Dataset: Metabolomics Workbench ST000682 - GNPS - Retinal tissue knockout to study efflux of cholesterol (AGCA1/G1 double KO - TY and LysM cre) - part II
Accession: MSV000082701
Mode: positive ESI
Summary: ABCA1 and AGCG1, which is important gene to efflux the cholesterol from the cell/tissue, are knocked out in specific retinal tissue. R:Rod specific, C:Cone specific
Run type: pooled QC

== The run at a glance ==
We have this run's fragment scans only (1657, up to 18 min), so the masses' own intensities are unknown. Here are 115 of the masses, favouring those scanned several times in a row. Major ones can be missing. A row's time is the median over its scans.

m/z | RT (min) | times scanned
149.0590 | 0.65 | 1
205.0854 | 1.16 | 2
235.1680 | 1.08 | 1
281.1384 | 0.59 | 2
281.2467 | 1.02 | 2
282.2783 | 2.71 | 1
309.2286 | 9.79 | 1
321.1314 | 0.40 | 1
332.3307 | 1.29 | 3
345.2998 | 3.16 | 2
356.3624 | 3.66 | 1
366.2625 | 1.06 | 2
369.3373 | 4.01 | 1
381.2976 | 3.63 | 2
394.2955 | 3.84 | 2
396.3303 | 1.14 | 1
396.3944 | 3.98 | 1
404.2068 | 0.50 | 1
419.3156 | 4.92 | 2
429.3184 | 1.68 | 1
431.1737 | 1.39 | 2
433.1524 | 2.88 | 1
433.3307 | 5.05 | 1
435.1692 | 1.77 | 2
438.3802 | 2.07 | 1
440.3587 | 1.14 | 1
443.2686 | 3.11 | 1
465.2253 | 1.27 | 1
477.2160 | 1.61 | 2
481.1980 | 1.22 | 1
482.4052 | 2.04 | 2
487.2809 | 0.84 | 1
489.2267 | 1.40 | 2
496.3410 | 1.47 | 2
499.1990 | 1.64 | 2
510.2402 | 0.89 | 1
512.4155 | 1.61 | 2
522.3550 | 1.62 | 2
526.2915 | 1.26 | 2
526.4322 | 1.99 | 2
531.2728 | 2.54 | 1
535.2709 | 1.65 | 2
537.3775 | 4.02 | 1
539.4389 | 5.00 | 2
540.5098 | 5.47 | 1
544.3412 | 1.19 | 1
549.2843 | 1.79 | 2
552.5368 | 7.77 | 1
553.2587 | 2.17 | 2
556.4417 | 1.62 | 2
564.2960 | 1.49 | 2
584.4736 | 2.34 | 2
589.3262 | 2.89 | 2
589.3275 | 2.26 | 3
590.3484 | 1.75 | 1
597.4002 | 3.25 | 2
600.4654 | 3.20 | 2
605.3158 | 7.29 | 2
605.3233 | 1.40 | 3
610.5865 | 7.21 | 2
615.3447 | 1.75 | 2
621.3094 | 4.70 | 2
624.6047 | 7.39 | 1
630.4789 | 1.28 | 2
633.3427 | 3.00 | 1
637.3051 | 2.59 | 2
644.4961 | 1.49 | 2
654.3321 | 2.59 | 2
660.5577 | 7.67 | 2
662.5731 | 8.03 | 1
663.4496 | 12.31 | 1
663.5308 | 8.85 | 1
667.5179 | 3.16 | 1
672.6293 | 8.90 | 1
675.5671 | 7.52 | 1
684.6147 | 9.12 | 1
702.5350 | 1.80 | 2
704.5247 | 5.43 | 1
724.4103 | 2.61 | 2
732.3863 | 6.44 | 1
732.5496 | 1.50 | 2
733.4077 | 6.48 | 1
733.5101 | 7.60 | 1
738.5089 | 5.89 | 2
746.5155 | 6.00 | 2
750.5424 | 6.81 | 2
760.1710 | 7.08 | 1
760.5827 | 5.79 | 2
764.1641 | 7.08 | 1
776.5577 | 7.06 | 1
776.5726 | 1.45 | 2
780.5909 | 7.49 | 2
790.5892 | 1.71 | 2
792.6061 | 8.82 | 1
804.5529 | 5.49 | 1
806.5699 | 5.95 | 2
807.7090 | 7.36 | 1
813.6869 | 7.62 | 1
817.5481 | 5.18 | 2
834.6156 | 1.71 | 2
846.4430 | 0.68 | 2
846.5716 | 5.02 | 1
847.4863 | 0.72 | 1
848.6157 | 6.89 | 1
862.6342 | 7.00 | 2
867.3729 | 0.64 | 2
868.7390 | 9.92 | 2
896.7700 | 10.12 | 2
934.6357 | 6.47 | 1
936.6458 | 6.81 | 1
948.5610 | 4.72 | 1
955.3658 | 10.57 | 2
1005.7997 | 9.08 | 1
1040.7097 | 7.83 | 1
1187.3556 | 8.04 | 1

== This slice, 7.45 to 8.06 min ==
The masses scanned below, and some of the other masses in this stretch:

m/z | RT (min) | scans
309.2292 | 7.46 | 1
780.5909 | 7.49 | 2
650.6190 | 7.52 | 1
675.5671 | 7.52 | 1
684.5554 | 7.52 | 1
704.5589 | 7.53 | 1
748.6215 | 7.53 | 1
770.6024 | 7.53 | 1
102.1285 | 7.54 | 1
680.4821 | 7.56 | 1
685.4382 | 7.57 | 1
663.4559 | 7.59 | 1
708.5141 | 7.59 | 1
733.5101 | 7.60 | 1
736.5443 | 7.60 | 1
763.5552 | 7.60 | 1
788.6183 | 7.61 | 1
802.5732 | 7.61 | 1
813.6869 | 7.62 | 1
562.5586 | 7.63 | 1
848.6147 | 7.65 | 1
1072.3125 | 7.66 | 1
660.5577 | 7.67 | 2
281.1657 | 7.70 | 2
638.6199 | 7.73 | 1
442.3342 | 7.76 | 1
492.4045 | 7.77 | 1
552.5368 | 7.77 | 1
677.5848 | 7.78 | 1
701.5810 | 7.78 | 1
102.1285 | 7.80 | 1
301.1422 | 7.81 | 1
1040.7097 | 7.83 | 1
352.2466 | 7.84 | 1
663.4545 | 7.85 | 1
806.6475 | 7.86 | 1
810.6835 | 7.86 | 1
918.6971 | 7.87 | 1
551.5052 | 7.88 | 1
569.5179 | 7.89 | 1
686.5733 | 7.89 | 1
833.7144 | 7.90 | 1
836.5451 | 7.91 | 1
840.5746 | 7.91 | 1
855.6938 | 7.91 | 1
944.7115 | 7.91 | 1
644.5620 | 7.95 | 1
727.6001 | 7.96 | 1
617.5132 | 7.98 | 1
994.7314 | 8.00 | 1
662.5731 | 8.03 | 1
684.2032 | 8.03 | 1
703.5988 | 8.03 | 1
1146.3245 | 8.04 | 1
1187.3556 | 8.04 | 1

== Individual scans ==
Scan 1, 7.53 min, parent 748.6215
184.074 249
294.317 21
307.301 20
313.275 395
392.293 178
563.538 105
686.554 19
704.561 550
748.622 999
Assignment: [M+H]+ of PC O-34:0, C42H86NO7P. (p = 0.91).
Annotated peaks: m/z 748.622 C42H87NO7P+ (precursor); m/z 704.561 C39H79NO7P+; m/z 563.538 C37H71O3+; m/z 313.275 C19H37O3+; m/z 184.074 C5H15NO4P+

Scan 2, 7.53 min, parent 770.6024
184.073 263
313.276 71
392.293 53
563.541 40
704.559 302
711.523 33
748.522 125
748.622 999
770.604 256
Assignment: Appears at about the same time as scan 1, and together they fit one molecule, C42H86NO7P, as [M+H]+ there and [M+Na]+ here. So this ion is probably C42H86NNaO7P+.

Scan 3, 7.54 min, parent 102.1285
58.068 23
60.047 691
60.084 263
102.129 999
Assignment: Tentative composition C6H16N+.

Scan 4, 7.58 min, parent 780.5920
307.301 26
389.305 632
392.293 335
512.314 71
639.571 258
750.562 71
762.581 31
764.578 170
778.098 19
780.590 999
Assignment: A weak lead: PE O-40:5, C45H82NO7P, [M+H]+. (p = 0.52).
Annotated peaks: m/z 780.590 C45H83NO7P+ (precursor); m/z 764.578 C45H81O7P+•; m/z 762.581 C45H81NO6P+; m/z 750.562 C44H79O7P+•; m/z 639.571 C43H75O3+; m/z 512.314 C27H47NO6P+; m/z 389.305 C25H41O3+; m/z 307.301 C21H39O+

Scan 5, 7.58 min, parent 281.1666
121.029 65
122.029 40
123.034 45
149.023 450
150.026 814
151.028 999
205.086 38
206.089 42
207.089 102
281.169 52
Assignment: Tentative composition C16H23O4+. The selected precursor is its M+2 isotope peak.

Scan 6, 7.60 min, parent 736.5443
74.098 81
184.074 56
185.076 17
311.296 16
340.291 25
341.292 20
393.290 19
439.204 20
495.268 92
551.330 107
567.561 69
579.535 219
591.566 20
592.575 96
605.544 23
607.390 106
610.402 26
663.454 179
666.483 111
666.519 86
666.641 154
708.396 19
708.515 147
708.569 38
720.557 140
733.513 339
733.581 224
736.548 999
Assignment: Precursor loses C2H4 to 708.515. Small ions: 74.098 C4H12N+. No formula scored well. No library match.

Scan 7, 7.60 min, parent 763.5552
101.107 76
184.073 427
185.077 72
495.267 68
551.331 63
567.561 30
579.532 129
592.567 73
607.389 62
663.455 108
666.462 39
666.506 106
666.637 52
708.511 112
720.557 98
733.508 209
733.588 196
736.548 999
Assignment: Precursor loses HCN to 736.548. Small ions: 101.107 C5H13N2+. No formula scored well. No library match.

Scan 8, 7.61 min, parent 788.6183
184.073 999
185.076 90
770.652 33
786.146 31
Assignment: Level 3: PC 36:1 | C44H86NO8P | [M+H]+.
Annotated peaks: m/z 184.073 C5H15NO4P+

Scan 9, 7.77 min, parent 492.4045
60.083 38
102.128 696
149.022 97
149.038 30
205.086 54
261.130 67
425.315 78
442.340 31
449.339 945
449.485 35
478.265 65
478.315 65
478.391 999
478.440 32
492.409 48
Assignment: Tentative composition C30H54NO4+. This scan alone may not settle the call. (p = 0.90).
Annotated peaks: m/z 492.409 C30H54NO4+ (precursor); m/z 478.391 C29H52NO4+; m/z 205.086 C12H13O3+; m/z 102.128 C6H16N+

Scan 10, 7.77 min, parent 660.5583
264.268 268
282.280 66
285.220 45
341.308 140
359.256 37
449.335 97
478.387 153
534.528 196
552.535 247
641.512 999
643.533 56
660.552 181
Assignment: Composition C41H74NO5+; not identified further. (p = 0.98).
Annotated peaks: m/z 660.552 C41H74NO5+ (precursor); m/z 643.533 C41H71O5+; m/z 552.535 C35H70NO3+; m/z 534.528 C35H68NO2+; m/z 478.387 C29H52NO4+; m/z 285.220 C20H29O+; m/z 282.280 C18H36NO+; m/z 264.268 C18H34N+

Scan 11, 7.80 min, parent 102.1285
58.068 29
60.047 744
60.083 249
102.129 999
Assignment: Tentative composition C6H16N+.

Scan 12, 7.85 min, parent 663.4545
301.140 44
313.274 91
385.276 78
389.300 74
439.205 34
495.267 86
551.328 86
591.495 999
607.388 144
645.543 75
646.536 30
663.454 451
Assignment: Tentative composition C42H64O4P+. Much of the strong signal is not assigned to this ion.

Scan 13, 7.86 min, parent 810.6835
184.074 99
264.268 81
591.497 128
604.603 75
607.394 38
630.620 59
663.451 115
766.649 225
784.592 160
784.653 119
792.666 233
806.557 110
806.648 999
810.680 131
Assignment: Tentative composition C48H92NO8+. Much of the strong signal is not assigned to this ion.

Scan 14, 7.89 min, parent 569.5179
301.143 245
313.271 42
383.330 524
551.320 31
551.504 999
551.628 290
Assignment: Tentative composition C35H69O5+. This ion alone may not settle the call.

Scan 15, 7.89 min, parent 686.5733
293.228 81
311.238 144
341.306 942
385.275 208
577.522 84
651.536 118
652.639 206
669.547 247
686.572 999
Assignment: Fragments are those of a diacylglycerol. Mass fits DG 18:0_22:6, C43H72O5, as [M+NH4]+. Double-bond positions are not determined.
Annotated peaks: m/z 686.572 C43H76NO5+ (precursor); m/z 669.547 C43H73O5+; m/z 651.536 C43H71O4+; m/z 577.522 C37H69O4+; m/z 385.275 C25H37O3+; m/z 341.306 C21H41O3+; m/z 311.238 C22H31O+; m/z 293.228 C22H29+

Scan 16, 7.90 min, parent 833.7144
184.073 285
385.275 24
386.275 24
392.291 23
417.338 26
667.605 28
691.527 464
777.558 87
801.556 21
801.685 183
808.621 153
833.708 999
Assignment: Tentative composition C47H98N2O7P+.

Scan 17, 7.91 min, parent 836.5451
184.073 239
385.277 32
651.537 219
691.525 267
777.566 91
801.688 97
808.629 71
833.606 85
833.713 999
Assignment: Composition C46H79NO10P+; not identified further.

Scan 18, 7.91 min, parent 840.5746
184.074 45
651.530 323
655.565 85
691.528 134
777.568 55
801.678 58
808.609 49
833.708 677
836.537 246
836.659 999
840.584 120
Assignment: Lipid: PG 40:6 (C46H79O10P, [M+NH4]+).
Annotated peaks: m/z 840.584 C46H83NO10P+ (precursor); m/z 655.565 C43H75O4+

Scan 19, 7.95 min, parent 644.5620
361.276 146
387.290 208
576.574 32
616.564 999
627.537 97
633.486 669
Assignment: Tentative composition C41H74NO4+. (p = 0.70).
Annotated peaks: m/z 627.537 C41H71O4+; m/z 616.564 C40H74NO3+; m/z 387.290 C25H39O3+; m/z 361.276 C23H37O3+

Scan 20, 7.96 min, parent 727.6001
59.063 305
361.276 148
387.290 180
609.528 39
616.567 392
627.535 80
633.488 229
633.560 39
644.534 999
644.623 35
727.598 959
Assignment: Composition C45H79N2O5+; not identified further. This ion alone may not settle the call.

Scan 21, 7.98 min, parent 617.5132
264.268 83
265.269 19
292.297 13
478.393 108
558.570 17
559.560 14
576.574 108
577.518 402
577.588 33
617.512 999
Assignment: Tentative composition C37H70NaO5+.

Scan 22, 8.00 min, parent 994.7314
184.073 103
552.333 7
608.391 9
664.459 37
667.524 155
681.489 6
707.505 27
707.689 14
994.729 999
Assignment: Tentative composition C60H101NO8P+. (p = 0.54).
Annotated peaks: m/z 994.729 C60H101NO8P+ (precursor); m/z 707.689 C46H91O4+; m/z 608.391 C37H55NO4P+; m/z 184.073 C5H15NO4P+

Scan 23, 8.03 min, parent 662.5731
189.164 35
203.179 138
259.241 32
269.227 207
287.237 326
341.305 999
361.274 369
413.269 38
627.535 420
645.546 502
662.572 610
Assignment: The fragments point to diacylglycerol: DG 18:0_20:4, C41H72O5, [M+NH4]+.
Annotated peaks: m/z 662.572 C41H76NO5+ (precursor); m/z 645.546 C41H73O5+; m/z 627.535 C41H71O4+; m/z 361.274 C23H37O3+; m/z 341.305 C21H41O3+; m/z 287.237 C20H31O+; m/z 269.227 C20H29+; m/z 203.179 C15H23+

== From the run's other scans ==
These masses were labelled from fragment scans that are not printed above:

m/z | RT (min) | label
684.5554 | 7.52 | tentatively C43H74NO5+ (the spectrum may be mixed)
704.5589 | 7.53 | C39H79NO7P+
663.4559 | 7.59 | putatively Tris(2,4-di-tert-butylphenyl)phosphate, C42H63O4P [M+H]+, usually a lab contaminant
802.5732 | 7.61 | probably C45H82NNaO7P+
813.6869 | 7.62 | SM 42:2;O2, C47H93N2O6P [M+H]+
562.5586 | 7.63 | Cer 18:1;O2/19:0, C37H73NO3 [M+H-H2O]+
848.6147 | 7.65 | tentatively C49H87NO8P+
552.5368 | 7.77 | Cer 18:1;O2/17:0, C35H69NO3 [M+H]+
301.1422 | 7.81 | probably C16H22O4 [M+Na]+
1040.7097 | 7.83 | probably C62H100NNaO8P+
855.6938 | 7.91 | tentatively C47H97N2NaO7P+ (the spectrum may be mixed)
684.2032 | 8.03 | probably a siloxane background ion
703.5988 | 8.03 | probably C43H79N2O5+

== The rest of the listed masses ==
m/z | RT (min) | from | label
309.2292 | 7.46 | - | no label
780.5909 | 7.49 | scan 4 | tentatively PE O-40:5, C45H82NO7P [M+H]+
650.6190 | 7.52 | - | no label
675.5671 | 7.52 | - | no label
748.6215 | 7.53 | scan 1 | PC O-34:0, C42H86NO7P [M+H]+
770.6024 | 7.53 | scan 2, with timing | probably [M+Na]+ of the molecule that gives 748.6215 (PC O-34:0)
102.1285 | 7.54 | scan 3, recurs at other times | tentatively C6H16N+ (perhaps background, or a peak's tail)
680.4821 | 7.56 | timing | probably [M+NH4]+ of the molecule that gives 663.4559 (putatively Tris(2,4-di-tert-butylphenyl)phosphate), usually a lab contaminant
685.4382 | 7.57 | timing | probably [M+Na]+ of the molecule that gives 663.4559 (putatively Tris(2,4-di-tert-butylphenyl)phosphate), usually a lab contaminant
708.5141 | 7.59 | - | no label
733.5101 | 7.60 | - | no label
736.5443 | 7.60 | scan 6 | no label
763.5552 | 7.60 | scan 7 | no label
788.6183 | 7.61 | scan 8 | PC 36:1, C44H86NO8P [M+H]+
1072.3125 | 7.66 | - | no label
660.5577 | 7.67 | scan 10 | C41H74NO5+
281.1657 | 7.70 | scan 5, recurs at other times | perhaps an isotope peak of C16H23O4+ (perhaps background, or a peak's tail)
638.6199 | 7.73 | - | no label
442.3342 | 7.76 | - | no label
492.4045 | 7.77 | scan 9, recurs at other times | tentatively C30H54NO4+ (perhaps background, or a peak's tail)
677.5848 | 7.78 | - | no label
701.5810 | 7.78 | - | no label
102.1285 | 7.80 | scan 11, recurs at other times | tentatively C6H16N+ (perhaps background, or a peak's tail)
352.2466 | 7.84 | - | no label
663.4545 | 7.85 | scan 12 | tentatively C42H64O4P+ (the spectrum may be mixed)
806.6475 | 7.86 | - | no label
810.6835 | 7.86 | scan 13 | tentatively C48H92NO8+ (the spectrum may be mixed)
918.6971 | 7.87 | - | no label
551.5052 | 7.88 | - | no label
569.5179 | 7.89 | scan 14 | tentatively C35H69O5+
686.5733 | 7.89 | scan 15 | DG 18:0_22:6, C43H72O5 [M+NH4]+
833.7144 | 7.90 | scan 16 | tentatively C47H98N2O7P+
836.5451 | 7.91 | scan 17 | probably C46H79NO10P+
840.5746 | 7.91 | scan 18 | PG 40:6 or its isomer BMP, C46H79O10P [M+NH4]+
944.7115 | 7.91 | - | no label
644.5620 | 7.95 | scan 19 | tentatively C41H74NO4+
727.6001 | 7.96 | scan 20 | probably C45H79N2O5+
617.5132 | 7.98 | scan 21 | tentatively C37H70NaO5+
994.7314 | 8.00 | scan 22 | tentatively C60H101NO8P+
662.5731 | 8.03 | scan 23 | DG 18:0_20:4, C41H72O5 [M+NH4]+
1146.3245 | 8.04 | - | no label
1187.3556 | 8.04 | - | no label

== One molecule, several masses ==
- At 7.53 min, 2 masses probably come from one molecule, PC O-34:0 (C42H86NO7P): 748.6215 [M+H]+ and 770.6024 [M+Na]+.
- At 7.59 min, 3 masses probably come from one molecule, putatively Tris(2,4-di-tert-butylphenyl)phosphate (C42H63O4P), usually a lab contaminant: 663.4559 [M+H]+, 685.4382 [M+Na]+ and 680.4821 [M+NH4]+.